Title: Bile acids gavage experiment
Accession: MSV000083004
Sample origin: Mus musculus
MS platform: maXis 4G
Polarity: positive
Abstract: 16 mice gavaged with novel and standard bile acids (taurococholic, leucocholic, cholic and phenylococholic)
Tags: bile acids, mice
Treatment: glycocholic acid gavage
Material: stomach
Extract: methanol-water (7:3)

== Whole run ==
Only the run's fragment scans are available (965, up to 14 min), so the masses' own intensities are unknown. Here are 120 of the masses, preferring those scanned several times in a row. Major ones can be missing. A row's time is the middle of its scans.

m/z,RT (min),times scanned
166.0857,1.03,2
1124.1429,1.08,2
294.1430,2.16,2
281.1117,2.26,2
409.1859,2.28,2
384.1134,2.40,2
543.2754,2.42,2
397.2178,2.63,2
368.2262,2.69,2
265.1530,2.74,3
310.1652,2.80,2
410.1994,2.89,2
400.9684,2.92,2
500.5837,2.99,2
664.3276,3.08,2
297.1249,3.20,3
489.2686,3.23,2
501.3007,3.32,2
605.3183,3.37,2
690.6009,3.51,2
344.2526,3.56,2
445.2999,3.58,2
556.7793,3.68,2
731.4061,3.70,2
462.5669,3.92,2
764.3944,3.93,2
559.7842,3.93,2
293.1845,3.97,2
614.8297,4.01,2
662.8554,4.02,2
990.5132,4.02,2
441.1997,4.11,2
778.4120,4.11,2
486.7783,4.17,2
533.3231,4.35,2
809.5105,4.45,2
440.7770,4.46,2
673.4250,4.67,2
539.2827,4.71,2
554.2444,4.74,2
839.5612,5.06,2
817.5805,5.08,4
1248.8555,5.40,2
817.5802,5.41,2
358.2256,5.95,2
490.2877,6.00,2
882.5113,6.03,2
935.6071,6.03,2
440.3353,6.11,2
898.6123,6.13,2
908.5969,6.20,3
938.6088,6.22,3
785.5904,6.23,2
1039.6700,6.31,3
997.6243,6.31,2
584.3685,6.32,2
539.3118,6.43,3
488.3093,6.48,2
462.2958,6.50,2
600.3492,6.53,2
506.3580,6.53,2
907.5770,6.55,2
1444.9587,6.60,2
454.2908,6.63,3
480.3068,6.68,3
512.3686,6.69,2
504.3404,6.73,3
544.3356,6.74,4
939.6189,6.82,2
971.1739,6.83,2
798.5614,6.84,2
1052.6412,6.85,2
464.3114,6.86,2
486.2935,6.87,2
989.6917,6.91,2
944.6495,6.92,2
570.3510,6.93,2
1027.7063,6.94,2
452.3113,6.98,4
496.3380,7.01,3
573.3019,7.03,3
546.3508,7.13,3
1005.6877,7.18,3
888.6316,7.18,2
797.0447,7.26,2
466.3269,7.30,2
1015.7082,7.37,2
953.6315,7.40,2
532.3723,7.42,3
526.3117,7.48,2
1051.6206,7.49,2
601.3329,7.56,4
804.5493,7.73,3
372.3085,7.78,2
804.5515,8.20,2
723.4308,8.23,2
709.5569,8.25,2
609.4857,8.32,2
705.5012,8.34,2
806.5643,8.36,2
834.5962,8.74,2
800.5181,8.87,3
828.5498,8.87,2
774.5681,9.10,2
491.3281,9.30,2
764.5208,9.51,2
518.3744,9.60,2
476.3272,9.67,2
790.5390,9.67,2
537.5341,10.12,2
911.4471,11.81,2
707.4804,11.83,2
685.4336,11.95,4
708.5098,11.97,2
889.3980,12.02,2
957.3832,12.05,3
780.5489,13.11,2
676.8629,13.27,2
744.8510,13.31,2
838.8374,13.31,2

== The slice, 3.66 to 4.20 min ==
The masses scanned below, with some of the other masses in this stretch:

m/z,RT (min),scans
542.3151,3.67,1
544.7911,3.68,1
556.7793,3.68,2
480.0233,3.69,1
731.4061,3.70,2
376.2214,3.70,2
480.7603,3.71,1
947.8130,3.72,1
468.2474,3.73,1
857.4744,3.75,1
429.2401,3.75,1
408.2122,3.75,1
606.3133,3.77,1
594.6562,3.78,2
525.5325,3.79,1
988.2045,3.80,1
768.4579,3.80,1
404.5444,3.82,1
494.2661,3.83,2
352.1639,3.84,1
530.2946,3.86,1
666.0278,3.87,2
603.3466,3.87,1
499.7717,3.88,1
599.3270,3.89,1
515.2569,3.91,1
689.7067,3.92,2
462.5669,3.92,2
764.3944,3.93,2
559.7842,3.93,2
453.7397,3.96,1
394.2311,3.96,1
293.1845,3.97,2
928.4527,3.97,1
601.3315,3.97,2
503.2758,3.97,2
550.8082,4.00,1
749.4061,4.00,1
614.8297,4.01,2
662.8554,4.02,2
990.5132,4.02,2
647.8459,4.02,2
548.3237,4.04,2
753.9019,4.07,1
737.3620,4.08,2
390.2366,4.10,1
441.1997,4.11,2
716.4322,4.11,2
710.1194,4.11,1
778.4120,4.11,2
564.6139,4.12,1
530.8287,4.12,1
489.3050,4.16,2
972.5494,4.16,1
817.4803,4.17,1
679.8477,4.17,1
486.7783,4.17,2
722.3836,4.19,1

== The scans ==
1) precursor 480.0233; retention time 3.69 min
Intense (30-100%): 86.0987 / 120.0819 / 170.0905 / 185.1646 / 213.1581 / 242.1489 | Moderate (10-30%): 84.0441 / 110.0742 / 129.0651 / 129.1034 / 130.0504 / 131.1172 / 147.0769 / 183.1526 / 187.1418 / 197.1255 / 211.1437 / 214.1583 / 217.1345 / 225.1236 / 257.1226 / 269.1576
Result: By mass alone: 130.0504 C5H8NO3+, 129.1034 C6H13N2O+, 120.0819 C8H10N+, 84.0441 C4H6NO+. Commonly read as 120.0819 (phenylalanine immonium), though other structures fit.

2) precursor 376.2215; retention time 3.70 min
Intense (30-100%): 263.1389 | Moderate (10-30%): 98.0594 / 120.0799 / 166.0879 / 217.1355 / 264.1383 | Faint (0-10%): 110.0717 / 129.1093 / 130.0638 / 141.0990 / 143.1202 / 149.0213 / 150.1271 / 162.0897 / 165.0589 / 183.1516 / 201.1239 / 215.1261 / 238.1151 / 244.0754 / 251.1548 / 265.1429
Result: C20H30N3O4+; most likely C20H29N3O4 as [M+H]+. No structure assigned. Estimated probability 0.79.
Peak formulas, by exact mass:
  98.0594 = C5H8NO+
  110.0717 = C5H8N3+
  120.0799 = C8H10N+
  150.1271 = C10H16N+
  201.1239 = C9H17N2O3+
  251.1548 = C17H19N2+
  263.1389 = C14H19N2O3+
  264.1383 = C18H18NO+
Structure candidates for C20H29N3O4 [M+H]+, most likely first:
  Ile-Pro-Phe, CCC(C)C(N)C(=O)N1CCCC1C(=O)NC(Cc1ccccc1)C(=O)O, p=0.34
  Leu-Pro-Phe, CC(C)CC(N)C(=O)N1CCCC1C(=O)NC(Cc1ccccc1)C(=O)O, p=0.21
  Phe-Pro-Ile, CCC(C)C(NC(=O)C1CCCN1C(=O)C(N)Cc1ccccc1)C(=O)O, p=0.09
  not listed, p=0.36

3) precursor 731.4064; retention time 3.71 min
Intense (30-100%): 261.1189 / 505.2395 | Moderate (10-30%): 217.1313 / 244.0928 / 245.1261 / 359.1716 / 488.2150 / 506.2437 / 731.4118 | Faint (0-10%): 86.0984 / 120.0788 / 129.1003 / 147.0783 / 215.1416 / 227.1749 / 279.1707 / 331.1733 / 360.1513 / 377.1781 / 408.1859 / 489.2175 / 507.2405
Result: C35H55N8O9+; most likely C35H54N8O9 as [M+H]+. No structure assigned. Estimated probability 0.90. Class: Polypeptides.
Peak formulas, by exact mass:
  227.1749 = C12H23N2O2+
  244.0928 = C9H14N3O5+
  261.1189 = C9H17N4O5+
  279.1707 = C15H23N2O3+
  488.2150 = C23H30N5O7+
  731.4118 = precursor

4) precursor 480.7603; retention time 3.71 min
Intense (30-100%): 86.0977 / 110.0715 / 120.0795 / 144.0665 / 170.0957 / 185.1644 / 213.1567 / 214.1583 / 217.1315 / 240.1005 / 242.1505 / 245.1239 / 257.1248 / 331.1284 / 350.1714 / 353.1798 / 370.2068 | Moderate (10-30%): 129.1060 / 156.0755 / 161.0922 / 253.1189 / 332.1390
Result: By mass alone: 161.0922 C6H13N2O3+, 144.0665 C6H10NO3+.

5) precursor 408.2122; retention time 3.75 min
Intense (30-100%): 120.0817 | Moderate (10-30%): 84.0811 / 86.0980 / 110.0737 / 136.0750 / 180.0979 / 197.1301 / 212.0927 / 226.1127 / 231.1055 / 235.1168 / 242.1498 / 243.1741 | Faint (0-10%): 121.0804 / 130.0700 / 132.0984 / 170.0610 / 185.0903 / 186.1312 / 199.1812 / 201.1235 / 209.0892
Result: C20H30N3O6+; most likely C20H29N3O6 as [M+H]+. No structure assigned. Estimated probability 0.80.
Peak formulas, by exact mass:
  84.0811 = C5H10N+
  120.0817 = C8H10N+
  136.0750 = C8H10NO+
  170.0610 = C11H8NO+
  180.0979 = C5H14N3O4+
  197.1301 = C10H17N2O2+
  199.1812 = C11H23N2O+
  201.1235 = C9H17N2O3+
  212.0927 = C10H14NO4+
  231.1055 = C17H13N+•
  242.1498 = C11H20N3O3+
  243.1741 = C17H23O+
Structure candidates for C20H29N3O6 [M+H]+, most likely first:
  Phe-Glu-Ile, CCC(C)C(NC(=O)C(CCC(=O)O)NC(=O)C(N)Cc1ccccc1)C(=O)O, p=0.10
  Phe-Glu-Leu, CC(C)CC(NC(=O)C(CCC(=O)O)NC(=O)C(N)Cc1ccccc1)C(=O)O, p=0.09
  Glu-Phe-Leu, CC(C)CC(NC(=O)C(Cc1ccccc1)NC(=O)C(N)CCC(=O)O)C(=O)O, p=0.08
  Phe-Leu-Glu, CC(C)CC(NC(=O)C(N)Cc1ccccc1)C(=O)NC(CCC(=O)O)C(=O)O, p=0.07
  Phe-Ile-Glu, CCC(C)C(NC(=O)C(N)Cc1ccccc1)C(=O)NC(CCC(=O)O)C(=O)O, p=0.04
  not listed, p=0.62

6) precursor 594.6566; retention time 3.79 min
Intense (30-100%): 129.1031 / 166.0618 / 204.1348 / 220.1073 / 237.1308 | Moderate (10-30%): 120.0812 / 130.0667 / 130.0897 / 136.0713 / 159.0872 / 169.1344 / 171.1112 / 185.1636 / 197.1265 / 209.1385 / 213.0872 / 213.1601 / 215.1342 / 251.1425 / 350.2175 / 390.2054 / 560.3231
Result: By mass alone: 129.1031 C6H13N2O+, 120.0812 C8H10N+. Commonly read as 120.0812 (phenylalanine immonium), though other structures fit.

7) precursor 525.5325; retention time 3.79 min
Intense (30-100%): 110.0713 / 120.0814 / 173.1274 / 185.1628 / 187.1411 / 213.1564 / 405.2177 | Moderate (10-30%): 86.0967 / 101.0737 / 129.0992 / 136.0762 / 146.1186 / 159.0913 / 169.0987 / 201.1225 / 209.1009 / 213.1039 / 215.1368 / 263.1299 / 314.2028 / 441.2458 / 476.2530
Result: By mass alone: 146.1186 C7H16NO2+, 120.0814 C8H10N+, 86.0967 C5H12N+. Commonly read as 120.0814 (phenylalanine immonium), 86.0967 (leucine or isoleucine immonium), though other structures fit.

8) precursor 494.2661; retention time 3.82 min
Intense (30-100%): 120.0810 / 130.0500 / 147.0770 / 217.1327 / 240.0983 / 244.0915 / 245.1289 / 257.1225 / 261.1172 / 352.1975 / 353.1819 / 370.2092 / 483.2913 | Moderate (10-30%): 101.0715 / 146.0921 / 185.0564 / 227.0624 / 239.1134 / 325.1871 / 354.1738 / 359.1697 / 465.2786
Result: By mass alone: 146.0921 C5H12N3O2+, 130.0500 C5H8NO3+, 120.0810 C8H10N+, 101.0715 C4H9N2O+. Commonly read as 120.0810 (phenylalanine immonium), though other structures fit.

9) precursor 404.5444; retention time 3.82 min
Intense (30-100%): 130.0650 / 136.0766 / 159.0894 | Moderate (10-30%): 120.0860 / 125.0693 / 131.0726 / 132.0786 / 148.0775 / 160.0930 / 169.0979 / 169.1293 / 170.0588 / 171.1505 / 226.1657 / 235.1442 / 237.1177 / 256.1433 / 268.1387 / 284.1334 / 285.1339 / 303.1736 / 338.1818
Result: By mass alone: 171.1505 C9H19N2O+, 136.0766 C8H10NO+, 130.0650 C9H8N+. Commonly read as 136.0766 (tyrosine immonium), 130.0650 (indole methylene), though other structures fit.

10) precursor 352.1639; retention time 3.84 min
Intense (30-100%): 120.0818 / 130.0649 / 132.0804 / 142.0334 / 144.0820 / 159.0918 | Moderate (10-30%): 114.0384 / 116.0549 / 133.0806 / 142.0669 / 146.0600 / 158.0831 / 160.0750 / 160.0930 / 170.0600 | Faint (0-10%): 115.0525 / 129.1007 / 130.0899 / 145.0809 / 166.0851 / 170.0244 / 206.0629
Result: C20H21N3O3, [M+H]+: Trp-Phe or an isomer (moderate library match). NC(Cc1c[nH]c2ccccc12)C(=O)NC(Cc1ccccc1)C(=O)O. Compound class: Organic acids and derivatives > Carboxylic acids and derivatives.
Peak formulas, by exact mass:
  120.0818 = C8H10N+
  130.0649 = C9H8N+
  132.0804 = C9H10N+
  144.0820 = C10H10N+
  146.0600 = C9H8NO+
  159.0918 = C10H11N2+
  170.0600 = C11H8NO+

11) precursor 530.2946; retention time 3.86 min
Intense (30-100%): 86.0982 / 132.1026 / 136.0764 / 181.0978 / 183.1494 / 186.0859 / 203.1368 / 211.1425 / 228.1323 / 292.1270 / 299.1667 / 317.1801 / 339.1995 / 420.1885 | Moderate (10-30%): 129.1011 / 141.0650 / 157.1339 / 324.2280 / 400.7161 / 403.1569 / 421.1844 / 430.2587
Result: Best ion formula, uncertain: C27H40N5O6+. The call may need more than this one scan. Estimated probability 0.51.
Peak formulas, by exact mass:
  132.1026 = C6H14NO2+
  136.0764 = C8H10NO+
  157.1339 = C8H17N2O+
  181.0978 = C9H13N2O2+
  183.1494 = C10H19N2O+
  211.1425 = C9H17N5O+•
  228.1323 = C5H18N5O5+
  292.1270 = C9H18N5O6+
  299.1667 = C19H23O3+
  317.1801 = C22H23NO+•
  324.2280 = C17H30N3O3+
  339.1995 = C25H25N+•
  420.1885 = C19H26N5O6+

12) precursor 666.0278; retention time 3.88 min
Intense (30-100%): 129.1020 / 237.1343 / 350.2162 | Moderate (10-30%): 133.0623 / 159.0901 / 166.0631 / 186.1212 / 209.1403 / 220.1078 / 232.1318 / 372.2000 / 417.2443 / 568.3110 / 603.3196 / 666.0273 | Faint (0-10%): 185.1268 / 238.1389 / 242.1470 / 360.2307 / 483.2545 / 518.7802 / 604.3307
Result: Unknown.

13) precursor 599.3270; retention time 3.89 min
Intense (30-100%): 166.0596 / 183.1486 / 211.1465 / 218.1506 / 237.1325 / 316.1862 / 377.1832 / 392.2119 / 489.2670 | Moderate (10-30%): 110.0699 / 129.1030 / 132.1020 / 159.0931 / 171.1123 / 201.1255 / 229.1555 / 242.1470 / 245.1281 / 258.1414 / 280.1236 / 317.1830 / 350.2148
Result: By mass alone: 129.1030 C6H13N2O+.

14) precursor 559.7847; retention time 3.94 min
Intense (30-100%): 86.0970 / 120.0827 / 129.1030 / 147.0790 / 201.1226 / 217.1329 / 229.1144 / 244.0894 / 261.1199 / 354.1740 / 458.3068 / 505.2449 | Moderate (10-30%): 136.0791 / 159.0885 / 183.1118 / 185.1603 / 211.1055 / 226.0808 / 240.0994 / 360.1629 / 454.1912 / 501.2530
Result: By mass alone: 129.1030 C6H13N2O+, 86.0970 C5H12N+. Commonly read as 86.0970 (leucine or isoleucine immonium), though other structures fit.

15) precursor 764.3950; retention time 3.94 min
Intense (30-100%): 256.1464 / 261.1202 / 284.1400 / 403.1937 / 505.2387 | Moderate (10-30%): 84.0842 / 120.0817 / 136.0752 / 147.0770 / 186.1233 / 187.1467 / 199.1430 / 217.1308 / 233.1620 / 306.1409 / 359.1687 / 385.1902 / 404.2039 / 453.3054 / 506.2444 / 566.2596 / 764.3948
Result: Best ion formula, uncertain: C39H54N7O9+. Estimated probability 0.57.
Peak formulas, by exact mass:
  120.0817 = C8H10N+
  136.0752 = C8H10NO+
  147.0770 = C5H11N2O3+
  186.1233 = C8H16N3O2+
  217.1308 = C8H17N4O3+
  233.1620 = C9H21N4O3+
  261.1202 = C9H17N4O5+
  284.1400 = C16H18N3O2+
  306.1409 = C10H20N5O6+
  505.2387 = C23H33N6O7+
  764.3948 = precursor
Structure candidates for C39H53N7O9 [M+H]+, most likely first:
  CC(C)C(N)C(=O)NC(C(=O)NC(Cc1ccc(O)cc1)C(=O)N1CCCC1C(=O)NC(Cc1c[nH]c2ccccc12)C(=O)NC(C(=O)O)C(C)O)C(C)C, p=0.34
  not listed, p=0.66

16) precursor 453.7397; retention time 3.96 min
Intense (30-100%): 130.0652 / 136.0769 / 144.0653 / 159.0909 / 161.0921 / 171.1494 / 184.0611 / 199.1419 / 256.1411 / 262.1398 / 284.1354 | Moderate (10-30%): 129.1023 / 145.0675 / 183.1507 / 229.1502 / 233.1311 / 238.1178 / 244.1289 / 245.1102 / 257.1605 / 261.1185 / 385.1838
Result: By mass alone: 161.0921 C6H13N2O3+, 144.0653 C6H10NO3+, 136.0769 C8H10NO+, 130.0652 C9H8N+. Commonly read as 136.0769 (tyrosine immonium), 130.0652 (indole methylene), though other structures fit.

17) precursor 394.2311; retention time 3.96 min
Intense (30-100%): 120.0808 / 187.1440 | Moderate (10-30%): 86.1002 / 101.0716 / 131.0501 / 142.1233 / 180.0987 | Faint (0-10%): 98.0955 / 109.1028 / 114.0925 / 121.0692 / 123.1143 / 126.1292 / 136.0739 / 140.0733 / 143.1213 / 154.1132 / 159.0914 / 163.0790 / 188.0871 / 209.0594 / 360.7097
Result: Best ion formula, uncertain: C20H32N3O5+. Estimated probability 0.59.
Peak formulas, by exact mass:
  101.0716 = C4H9N2O+
  114.0925 = C6H12NO+
  120.0808 = C8H10N+
  131.0501 = C9H7O+
  142.1233 = C8H16NO+
  159.0914 = C10H11N2+
  180.0987 = C5H14N3O4+
  187.1440 = C9H19N2O2+
  209.0594 = C14H9O2+
Structure candidates for C20H31N3O5 [M+H]+, most likely first:
  COC(=O)C(Cc1ccccc1)NC(=O)C(CC(C)C)NC(=O)C(N)C(C)O (in silico), p=0.06
  CCC(C)C(NC(=O)C(N)C(C)O)C(=O)NC(Cc1ccccc1)C(=O)OC (in silico), p=0.04
  not listed, p=0.90

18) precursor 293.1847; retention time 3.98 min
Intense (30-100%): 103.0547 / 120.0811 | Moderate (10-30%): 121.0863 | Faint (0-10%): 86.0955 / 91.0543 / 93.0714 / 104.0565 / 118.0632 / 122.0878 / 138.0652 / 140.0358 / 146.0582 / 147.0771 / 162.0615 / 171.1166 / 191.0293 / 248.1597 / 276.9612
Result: C16H25N2O3+; most likely C16H24N2O3 as [M+H]+. No structure assigned. Estimated probability 0.97. Class: Carboxylic acids and derivatives.
Peak formulas, by exact mass:
  103.0547 = C8H7+
  120.0811 = C8H10N+
Structure candidates for C16H24N2O3 [M+H]+, most likely first:
  COC(=O)C(CC(C)C)NC(=O)C(N)Cc1ccccc1, p=0.12
  CCC(C)C(NC(=O)C(N)Cc1ccccc1)C(=O)OC (in silico), p=0.04
  not listed, p=0.84

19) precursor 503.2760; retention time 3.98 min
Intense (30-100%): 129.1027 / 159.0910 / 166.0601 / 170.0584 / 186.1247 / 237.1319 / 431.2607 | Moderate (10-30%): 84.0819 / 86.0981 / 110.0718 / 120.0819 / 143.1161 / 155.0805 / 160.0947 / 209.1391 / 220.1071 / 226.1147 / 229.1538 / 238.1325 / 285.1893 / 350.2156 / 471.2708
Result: By mass alone: 120.0819 C8H10N+, 84.0819 C5H10N+. Commonly read as 120.0819 (phenylalanine immonium), 84.0819 (lysine or pipecolate immonium), though other structures fit.

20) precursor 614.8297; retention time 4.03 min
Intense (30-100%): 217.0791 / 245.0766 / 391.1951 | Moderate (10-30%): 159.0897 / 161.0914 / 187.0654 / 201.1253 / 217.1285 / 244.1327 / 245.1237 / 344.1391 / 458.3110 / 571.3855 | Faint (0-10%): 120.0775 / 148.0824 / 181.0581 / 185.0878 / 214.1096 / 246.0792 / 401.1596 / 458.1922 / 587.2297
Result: By mass alone: 161.0914 C6H13N2O3+.

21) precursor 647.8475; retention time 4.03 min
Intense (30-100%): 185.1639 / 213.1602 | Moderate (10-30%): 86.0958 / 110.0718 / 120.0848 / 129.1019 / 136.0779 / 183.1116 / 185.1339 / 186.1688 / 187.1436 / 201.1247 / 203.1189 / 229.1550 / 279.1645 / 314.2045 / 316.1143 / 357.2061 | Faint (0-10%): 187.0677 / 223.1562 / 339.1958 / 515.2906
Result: By mass alone: 86.0958 C5H12N+.

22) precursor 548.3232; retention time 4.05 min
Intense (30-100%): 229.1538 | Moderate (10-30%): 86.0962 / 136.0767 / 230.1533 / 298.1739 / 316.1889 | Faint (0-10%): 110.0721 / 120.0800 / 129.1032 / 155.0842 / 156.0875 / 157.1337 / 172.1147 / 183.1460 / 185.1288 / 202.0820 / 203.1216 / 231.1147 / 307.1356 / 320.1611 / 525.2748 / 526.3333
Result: By mass alone: 136.0767 C8H10NO+, 129.1032 C6H13N2O+, 86.0962 C5H12N+. Commonly read as 136.0767 (tyrosine immonium), though other structures fit.

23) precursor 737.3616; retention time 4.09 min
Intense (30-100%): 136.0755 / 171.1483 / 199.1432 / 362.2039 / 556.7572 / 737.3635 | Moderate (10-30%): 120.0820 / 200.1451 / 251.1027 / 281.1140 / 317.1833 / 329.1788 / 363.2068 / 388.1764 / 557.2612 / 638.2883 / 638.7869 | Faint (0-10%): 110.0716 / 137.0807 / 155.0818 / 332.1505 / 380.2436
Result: Best ion formula, uncertain: C36H54KN6O8+. Another ion of the same compound would help confirm this. Estimated probability 0.81.
Peak formulas, by exact mass:
  110.0716 = C5H8N3+
  120.0820 = C8H10N+
  136.0755 = C8H10NO+
  155.0818 = C7H11N2O2+
  737.3635 = precursor

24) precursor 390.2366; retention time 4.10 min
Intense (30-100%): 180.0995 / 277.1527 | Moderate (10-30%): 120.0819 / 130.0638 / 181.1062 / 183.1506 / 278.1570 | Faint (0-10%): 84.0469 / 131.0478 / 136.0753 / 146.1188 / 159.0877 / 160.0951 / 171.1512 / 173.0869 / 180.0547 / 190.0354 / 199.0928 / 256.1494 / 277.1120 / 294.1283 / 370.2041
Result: Best ion formula, uncertain: C21H32N3O4+. This scan alone may not settle the call.

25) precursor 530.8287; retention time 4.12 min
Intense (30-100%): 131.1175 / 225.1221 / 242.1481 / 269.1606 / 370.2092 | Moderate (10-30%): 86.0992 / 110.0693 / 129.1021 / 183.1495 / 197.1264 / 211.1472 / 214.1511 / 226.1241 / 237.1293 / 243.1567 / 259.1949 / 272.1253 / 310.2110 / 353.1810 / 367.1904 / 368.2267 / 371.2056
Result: Unknown.

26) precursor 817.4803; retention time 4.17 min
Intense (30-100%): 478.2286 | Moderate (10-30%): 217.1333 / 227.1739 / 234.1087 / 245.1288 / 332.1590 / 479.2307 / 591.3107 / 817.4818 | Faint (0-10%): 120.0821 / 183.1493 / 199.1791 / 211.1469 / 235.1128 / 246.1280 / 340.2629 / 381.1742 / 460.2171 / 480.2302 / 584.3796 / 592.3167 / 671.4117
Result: C40H65N8O10+; most likely C40H64N8O10 as [M+H]+. No structure assigned. Estimated probability 0.72.
Peak formulas, by exact mass:
  120.0821 = C8H10N+
  183.1493 = C10H19N2O+
  217.1333 = C13H17N2O+
  227.1739 = C8H19N8+
  245.1288 = C14H17N2O2+
  817.4818 = precursor

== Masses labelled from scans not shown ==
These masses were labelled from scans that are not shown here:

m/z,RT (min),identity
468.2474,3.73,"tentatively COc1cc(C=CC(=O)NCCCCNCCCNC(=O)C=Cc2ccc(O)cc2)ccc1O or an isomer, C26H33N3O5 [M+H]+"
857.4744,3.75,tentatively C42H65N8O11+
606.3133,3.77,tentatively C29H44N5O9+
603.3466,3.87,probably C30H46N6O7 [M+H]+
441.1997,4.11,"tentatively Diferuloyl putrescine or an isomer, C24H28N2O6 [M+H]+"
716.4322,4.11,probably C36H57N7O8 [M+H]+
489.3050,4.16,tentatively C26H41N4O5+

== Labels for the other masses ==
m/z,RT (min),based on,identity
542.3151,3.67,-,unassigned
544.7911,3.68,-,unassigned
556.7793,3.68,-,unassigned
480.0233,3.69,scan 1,unassigned
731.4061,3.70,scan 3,probably C35H54N8O9 [M+H]+
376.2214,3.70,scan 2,probably C20H29N3O4 [M+H]+
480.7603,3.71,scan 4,unassigned
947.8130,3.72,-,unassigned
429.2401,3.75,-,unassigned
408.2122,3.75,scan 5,probably C20H29N3O6 [M+H]+
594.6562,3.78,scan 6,unassigned
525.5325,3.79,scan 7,unassigned
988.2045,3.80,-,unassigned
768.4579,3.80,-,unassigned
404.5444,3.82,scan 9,unassigned
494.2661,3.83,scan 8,unassigned
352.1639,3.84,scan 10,"tentatively Trp-Phe or an isomer, C20H21N3O3 [M+H]+"
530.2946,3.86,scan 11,tentatively C27H40N5O6+
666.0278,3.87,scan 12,unassigned
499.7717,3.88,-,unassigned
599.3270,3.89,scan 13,unassigned
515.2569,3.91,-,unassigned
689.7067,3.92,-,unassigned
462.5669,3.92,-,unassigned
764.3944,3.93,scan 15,tentatively C39H54N7O9+
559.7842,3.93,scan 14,unassigned
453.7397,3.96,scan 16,unassigned
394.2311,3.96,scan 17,tentatively C20H32N3O5+
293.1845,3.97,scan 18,probably C16H24N2O3 [M+H]+
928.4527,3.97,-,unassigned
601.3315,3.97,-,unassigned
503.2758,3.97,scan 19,unassigned
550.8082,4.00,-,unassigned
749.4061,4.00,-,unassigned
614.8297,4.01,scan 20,unassigned
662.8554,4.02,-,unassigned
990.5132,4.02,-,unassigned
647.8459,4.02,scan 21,unassigned
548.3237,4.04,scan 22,unassigned
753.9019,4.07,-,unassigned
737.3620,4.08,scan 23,tentatively C36H54KN6O8+
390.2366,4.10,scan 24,tentatively C21H32N3O4+
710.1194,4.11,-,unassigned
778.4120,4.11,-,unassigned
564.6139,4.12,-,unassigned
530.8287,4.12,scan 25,unassigned
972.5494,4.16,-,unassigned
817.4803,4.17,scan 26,probably C40H64N8O10 [M+H]+
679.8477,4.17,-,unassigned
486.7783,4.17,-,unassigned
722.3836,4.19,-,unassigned